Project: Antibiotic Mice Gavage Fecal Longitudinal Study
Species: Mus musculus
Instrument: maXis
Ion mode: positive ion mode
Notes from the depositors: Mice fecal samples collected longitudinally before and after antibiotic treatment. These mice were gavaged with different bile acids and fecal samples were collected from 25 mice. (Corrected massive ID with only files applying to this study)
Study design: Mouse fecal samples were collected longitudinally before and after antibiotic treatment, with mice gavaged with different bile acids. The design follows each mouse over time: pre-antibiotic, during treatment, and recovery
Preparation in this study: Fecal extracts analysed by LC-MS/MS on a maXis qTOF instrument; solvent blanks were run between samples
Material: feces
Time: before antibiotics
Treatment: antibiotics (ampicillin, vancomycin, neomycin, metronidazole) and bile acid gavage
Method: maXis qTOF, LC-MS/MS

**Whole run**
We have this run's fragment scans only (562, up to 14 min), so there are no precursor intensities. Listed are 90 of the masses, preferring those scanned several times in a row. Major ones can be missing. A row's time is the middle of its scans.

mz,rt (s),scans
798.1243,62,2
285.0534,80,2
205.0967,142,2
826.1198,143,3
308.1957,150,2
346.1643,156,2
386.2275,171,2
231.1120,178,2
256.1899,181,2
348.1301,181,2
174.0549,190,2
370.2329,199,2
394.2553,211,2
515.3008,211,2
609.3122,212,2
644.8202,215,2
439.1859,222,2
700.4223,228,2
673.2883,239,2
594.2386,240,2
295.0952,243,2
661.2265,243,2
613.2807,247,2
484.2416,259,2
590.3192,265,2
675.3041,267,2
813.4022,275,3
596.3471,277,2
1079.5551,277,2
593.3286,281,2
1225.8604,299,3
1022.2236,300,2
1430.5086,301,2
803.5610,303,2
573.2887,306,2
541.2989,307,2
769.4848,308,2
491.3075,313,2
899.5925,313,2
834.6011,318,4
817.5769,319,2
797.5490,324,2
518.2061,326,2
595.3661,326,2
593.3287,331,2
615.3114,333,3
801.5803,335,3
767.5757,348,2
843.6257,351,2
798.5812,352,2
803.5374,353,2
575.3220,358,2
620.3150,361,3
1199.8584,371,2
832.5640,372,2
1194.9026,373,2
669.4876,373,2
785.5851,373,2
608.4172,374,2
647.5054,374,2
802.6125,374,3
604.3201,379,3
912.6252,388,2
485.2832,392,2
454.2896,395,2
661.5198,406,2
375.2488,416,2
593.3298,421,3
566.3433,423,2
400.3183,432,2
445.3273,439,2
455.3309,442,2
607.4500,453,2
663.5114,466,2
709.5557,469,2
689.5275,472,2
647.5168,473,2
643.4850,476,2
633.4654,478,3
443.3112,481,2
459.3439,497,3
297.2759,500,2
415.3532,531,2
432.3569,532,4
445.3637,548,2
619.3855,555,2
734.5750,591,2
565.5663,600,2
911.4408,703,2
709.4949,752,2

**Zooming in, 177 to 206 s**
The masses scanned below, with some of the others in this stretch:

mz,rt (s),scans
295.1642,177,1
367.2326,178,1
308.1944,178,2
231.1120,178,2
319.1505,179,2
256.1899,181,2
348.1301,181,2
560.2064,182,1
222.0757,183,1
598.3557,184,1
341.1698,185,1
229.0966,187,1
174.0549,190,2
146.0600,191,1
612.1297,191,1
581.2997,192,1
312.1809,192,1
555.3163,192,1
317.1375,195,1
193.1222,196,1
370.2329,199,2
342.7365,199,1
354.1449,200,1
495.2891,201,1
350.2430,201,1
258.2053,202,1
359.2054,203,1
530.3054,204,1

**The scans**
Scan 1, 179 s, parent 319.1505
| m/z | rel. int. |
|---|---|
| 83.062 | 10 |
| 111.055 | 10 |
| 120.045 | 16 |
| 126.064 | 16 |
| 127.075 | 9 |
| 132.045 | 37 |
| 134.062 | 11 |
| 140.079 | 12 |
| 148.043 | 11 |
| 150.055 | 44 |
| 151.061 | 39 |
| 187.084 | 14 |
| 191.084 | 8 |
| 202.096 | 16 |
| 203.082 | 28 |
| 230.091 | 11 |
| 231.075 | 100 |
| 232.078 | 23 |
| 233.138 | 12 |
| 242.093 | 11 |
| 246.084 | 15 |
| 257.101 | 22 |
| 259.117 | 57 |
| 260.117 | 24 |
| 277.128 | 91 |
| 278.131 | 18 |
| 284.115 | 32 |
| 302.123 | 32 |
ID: Ion C14H19N6O3+, likely [M+H]+ of C14H18N6O3; structure open. (p = 0.77).
Assigned peaks:
  302.123 C14H16N5O3+ (loss of NH3)
  284.115 C14H14N5O2+ (loss of H2O + NH3)
  277.128 C13H17N4O3+ (loss of CH2N2)
  259.117 C13H15N4O2+ (loss of CH4N2O)
  242.093 C13H12N3O2+ (loss of CH7N3O)
  231.075 C12H11N2O3+ (loss of C2H8N4)
  203.082 C11H11N2O2+ (loss of C3H8N4O)
  202.096 C9H10N6+•
  187.084 C9H9N5+•
  151.061 C6H7N4O+ (loss of C8H12N2O2)
  150.055 C8H8NO2+ (loss of C6H11N5O)
  132.045 C8H6NO+ (loss of C6H13N5O2)
  127.075 C7H11O2+ (loss of C7H8N6O)
  120.045 C7H6NO+ (loss of C7H13N5O2)
  111.055 C5H7N2O+

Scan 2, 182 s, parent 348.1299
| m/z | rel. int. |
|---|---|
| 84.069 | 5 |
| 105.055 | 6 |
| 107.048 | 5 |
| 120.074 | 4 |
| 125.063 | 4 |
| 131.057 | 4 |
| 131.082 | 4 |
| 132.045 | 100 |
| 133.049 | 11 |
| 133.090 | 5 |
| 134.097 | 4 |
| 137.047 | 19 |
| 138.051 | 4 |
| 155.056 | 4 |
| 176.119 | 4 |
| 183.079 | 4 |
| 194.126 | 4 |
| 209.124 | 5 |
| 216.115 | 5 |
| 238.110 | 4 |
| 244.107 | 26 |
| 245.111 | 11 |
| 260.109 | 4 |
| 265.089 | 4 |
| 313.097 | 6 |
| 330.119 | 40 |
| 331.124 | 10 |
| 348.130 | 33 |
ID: Best ion formula, uncertain: C15H18N5O5+. Another ion of the same compound would help confirm this. (p = 0.53).
Assigned peaks:
  348.130 C15H18N5O5+ precursor
  330.119 C15H16N5O4+ (loss of H2O)
  244.107 C13H14N3O2+ (loss of C2H4N2O3)
  137.047 C7H7NO2+•
  132.045 C8H6NO+
  131.082 C5H11N2O2+
  107.048 C7H7O+
  105.055 C4H9O3+

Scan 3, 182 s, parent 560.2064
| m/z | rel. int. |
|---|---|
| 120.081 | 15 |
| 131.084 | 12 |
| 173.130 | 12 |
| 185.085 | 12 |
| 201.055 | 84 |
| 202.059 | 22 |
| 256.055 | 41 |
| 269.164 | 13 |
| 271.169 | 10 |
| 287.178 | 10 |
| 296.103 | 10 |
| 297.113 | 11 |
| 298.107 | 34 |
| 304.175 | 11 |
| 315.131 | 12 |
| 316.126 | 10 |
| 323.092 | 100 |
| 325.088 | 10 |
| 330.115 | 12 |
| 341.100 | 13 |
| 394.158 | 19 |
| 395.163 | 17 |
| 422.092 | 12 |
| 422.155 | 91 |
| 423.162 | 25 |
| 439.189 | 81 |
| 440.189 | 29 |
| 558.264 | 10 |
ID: Small ions: 120.081 C8H10N+. No confident formula. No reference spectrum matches.

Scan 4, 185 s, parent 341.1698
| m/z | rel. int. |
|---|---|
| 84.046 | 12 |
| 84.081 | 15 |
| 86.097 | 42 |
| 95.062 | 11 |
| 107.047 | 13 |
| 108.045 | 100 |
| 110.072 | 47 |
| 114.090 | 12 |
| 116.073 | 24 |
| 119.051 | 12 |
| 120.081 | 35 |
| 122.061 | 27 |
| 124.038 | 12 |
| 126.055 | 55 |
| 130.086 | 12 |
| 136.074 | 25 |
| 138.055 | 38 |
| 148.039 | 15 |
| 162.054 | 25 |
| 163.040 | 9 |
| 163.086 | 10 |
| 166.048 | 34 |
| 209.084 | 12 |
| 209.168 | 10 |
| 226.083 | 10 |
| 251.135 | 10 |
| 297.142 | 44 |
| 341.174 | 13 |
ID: Small ions: 138.055 C7H8NO2+, 120.081 C8H10N+, 108.045 C6H6NO+, 84.081 C5H10N+. No confident formula. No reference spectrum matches.

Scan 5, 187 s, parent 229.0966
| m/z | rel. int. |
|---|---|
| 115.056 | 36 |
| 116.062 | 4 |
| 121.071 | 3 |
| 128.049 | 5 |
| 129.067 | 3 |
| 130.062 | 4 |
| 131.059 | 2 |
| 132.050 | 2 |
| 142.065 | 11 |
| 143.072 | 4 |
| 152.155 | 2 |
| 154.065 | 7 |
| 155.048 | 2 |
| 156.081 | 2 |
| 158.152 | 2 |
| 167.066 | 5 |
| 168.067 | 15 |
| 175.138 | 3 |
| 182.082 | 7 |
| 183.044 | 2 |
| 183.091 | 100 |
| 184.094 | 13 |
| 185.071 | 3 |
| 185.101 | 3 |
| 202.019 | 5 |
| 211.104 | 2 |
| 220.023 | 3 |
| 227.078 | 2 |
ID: [M+H]+ of C13H12N2O2; best candidate, uncertain: CC1=NC(C(=O)O)Cc2c1[nH]c1ccccc21. (p = 0.70).
Chance of each structure for C13H12N2O2 [M+H]+:
  CC1=NC(C(=O)O)Cc2c1[nH]c1ccccc21 (0.70)
  something else (0.30)
Assigned peaks:
  183.091 C12H11N2+ (loss of CH2O2)
  168.067 C11H8N2+•
  154.065 C11H8N+ (loss of C2H5NO2)
  142.065 C10H8N+ (loss of C3H5NO2)
  128.049 C9H6N+ (loss of C4H7NO2)

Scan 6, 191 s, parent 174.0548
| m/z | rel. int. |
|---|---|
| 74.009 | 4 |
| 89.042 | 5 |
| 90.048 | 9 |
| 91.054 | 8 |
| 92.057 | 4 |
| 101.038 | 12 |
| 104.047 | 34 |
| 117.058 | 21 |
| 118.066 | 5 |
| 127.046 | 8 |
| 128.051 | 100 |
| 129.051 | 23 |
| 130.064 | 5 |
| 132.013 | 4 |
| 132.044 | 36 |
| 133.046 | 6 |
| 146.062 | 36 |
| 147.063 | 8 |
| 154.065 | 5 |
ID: Ion formula C10H8NO2+; adduct and structure open. Another ion of the same compound would help confirm this.

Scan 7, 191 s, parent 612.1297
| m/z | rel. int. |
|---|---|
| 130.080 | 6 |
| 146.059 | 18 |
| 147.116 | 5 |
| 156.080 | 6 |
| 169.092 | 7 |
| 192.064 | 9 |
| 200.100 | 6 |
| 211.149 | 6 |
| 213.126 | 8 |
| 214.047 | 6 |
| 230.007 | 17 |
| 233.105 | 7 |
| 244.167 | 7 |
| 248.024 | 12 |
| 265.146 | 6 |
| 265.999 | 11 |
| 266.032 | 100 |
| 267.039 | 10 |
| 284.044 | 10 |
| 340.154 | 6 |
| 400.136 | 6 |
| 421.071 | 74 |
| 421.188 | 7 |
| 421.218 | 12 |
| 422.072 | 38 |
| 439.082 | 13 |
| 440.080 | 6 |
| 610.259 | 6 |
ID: Small ions: 156.080 C11H10N+, 147.116 C11H15+. No confident formula. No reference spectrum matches.

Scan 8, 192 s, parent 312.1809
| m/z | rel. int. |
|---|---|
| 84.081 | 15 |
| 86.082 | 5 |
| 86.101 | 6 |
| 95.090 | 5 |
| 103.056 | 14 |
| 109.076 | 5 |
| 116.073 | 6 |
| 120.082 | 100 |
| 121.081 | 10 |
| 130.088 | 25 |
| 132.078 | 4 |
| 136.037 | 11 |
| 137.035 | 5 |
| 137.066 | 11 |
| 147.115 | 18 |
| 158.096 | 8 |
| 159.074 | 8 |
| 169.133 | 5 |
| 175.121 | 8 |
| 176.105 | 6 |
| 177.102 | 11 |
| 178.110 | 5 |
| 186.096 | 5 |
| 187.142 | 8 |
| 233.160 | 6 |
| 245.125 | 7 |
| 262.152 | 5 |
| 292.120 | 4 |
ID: Small ions: 84.081 C5H10N+. No confident formula. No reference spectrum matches.

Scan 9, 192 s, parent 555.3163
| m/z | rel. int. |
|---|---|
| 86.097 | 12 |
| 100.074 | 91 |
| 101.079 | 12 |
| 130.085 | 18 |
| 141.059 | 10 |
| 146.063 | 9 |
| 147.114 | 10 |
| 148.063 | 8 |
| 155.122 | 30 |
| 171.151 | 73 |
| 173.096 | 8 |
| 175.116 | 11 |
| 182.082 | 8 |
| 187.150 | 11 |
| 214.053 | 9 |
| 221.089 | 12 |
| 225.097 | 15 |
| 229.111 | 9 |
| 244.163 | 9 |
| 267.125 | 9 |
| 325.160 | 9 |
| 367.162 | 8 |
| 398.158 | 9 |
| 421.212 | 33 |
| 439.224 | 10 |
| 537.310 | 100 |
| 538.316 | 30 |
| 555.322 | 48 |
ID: Small ions: 86.097 C5H12N+. No confident formula. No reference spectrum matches.

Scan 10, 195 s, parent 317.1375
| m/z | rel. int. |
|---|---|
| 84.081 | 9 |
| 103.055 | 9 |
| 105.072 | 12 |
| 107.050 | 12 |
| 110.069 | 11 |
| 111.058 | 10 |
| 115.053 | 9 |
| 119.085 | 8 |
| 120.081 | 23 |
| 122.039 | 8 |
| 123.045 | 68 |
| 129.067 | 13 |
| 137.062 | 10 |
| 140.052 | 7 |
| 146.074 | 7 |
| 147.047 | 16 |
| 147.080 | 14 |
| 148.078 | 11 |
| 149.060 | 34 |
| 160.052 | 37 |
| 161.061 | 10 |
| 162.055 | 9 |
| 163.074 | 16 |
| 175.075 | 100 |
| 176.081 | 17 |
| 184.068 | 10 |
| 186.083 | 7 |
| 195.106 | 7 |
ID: Small ions: 120.081 C8H10N+, 119.085 C9H11+, 115.053 C9H7+, 103.055 C8H7+, 84.081 C5H10N+. No confident formula. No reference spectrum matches.

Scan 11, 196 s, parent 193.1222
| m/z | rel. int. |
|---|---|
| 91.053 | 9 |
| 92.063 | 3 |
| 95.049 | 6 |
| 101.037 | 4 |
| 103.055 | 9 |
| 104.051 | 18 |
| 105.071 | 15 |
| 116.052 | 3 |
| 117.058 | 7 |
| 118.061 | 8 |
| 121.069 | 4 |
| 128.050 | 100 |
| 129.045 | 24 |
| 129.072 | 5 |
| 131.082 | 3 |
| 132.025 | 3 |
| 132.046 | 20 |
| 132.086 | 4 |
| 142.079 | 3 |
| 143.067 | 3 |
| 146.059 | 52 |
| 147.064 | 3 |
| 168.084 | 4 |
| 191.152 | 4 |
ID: Best ion formula, uncertain: C12H17O2+. This spectrum alone may not be enough to confirm it. Much of the strong signal is not assigned to this ion.

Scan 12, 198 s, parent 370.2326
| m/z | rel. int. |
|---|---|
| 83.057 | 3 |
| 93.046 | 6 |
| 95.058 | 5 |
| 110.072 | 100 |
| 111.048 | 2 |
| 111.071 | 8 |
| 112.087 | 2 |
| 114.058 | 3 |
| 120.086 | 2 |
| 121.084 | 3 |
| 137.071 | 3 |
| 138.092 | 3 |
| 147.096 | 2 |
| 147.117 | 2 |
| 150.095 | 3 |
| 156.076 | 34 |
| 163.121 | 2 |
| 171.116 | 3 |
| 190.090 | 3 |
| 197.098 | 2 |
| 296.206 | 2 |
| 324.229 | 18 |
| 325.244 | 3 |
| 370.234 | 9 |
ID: Best ion formula, uncertain: C18H32N3O5+. (p = 0.84).
Assigned peaks:
  370.234 C18H32N3O5+ precursor
  324.229 C17H30N3O3+ (loss of CH2O2)
  156.076 C6H10N3O2+
  110.072 C5H8N3+

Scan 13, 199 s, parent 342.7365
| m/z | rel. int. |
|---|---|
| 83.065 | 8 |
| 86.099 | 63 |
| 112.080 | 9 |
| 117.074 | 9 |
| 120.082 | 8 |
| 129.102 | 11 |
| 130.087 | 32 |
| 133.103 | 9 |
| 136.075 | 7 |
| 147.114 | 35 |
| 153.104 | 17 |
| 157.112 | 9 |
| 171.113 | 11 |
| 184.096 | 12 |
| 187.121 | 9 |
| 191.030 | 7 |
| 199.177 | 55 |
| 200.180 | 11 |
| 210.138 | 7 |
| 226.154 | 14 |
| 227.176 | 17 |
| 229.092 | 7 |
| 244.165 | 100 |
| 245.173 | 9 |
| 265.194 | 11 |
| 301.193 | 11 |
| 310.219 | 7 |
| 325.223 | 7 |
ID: Small ions: 130.087 C6H12NO2+, 120.082 C8H10N+. No confident formula. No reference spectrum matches.

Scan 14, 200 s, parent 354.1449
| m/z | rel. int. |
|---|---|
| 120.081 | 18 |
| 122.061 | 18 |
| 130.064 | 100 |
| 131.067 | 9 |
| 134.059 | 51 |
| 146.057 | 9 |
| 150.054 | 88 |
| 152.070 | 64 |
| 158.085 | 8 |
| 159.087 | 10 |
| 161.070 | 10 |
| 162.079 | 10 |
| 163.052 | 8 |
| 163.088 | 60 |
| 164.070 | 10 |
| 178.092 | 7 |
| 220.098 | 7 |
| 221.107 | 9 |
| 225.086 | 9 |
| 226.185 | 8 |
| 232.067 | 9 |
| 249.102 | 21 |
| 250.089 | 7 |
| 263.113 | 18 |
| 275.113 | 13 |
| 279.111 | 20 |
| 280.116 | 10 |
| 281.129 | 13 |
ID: Ion C19H20N3O4+, likely [M+H]+ of C19H19N3O4; structure open. This scan alone may not settle the call. (p = 0.80).
Chance of each structure for C19H19N3O4 [M+H]+:
  Cc1ncc(CO)c(C2NC(C(=O)O)Cc3c2[nH]c2ccccc32)c1O (0.33)
  Cc1ncc(CO)c(C=NC(Cc2c[nH]c3ccccc23)C(=O)O)c1O (0.07)
  something else (0.60)
Assigned peaks:
  281.129 C17H17N2O2+ (loss of C2H3NO2)
  275.113 C15H17NO4+•
  263.113 C14H17NO4+•
  249.102 C16H13N2O+ (loss of C3H7NO3)
  225.086 C10H13N2O4+ (loss of C9H7N)
  221.107 C15H13N2+ (loss of C4H7NO4)
  164.070 C9H10NO2+ (loss of C10H10N2O2)
  161.070 C9H9N2O+ (loss of C10H11NO3)
  152.070 C8H10NO2+
  150.054 C8H8NO2+
  146.057 C4H8N3O3+
  134.059 C8H8NO+
  130.064 C9H8N+
  120.081 C8H10N+

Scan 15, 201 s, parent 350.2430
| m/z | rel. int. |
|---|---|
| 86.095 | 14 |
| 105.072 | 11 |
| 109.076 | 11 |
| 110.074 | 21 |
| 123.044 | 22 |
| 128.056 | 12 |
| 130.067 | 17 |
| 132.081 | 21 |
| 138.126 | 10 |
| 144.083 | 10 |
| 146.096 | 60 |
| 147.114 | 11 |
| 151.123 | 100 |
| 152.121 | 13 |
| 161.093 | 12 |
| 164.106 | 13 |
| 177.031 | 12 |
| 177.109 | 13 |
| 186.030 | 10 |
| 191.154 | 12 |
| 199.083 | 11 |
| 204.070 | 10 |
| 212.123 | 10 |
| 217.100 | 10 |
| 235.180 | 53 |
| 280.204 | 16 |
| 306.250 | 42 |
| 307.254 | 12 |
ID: Small ions: 151.123 C9H15N2+, 146.096 C10H12N+, 132.081 C9H10N+, 123.044 C7H7O2+, 109.076 C6H9N2+. Ranked ion formulas (unconfirmed): C19H32N3O3+, score 0.27. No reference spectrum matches.

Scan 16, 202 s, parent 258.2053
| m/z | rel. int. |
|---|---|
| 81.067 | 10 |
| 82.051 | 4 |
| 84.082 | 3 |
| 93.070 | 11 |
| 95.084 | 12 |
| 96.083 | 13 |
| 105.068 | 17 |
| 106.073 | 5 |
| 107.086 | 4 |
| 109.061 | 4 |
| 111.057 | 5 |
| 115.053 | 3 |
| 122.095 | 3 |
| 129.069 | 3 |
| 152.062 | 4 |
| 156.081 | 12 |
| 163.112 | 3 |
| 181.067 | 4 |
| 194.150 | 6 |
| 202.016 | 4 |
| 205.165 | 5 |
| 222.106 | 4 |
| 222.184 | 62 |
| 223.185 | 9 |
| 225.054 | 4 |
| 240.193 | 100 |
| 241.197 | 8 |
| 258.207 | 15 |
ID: Best ion formula, uncertain: C14H28NO3+.

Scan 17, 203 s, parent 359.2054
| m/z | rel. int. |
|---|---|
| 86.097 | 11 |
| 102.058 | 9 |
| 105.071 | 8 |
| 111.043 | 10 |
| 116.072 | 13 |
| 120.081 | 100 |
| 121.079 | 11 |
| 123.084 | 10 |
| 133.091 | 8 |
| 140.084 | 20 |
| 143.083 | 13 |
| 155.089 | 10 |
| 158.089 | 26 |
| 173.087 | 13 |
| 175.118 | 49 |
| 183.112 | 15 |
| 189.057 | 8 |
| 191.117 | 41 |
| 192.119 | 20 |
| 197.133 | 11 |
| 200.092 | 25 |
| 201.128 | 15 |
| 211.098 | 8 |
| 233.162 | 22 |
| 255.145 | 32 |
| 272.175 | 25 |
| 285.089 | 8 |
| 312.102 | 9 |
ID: Small ions: 120.081 C8H10N+, 86.097 C5H12N+. No confident formula. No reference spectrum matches.

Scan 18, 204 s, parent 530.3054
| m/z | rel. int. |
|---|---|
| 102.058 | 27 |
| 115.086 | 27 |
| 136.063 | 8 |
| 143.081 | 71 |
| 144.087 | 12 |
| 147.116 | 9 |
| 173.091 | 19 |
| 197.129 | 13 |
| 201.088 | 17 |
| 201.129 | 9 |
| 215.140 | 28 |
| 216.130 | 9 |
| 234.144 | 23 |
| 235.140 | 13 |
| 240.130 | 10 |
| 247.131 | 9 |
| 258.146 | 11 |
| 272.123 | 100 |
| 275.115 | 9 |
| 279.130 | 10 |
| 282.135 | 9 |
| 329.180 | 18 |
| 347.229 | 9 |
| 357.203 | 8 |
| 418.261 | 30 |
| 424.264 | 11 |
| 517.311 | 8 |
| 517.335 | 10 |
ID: Small ions: 143.081 C6H11N2O2+, 115.086 C5H11N2O+. No confident formula. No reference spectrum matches.

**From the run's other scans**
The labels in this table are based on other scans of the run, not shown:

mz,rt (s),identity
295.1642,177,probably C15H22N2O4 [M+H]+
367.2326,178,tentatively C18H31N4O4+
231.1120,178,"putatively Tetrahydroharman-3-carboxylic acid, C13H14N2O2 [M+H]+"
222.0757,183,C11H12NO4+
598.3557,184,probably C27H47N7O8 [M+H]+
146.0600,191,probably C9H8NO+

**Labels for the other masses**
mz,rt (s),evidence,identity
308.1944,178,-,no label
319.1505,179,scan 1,probably C14H18N6O3 [M+H]+
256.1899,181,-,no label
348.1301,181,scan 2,tentatively C15H18N5O5+
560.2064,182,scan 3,no label
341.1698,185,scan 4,no label
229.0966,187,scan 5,"tentatively CC1=NC(C(=O)O)Cc2c1[nH]c1ccccc21, C13H12N2O2 [M+H]+"
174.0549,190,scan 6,probably C10H8NO2+
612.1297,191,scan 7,no label
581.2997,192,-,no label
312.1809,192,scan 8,no label
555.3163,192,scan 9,no label
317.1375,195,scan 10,no label
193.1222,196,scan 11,tentatively C12H17O2+ (the spectrum may be mixed)
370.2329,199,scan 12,tentatively C18H32N3O5+
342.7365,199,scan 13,no label
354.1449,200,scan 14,probably C19H19N3O4 [M+H]+
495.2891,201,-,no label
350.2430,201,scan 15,no label
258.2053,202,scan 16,tentatively C14H28NO3+
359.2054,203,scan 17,no label
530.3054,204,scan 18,no label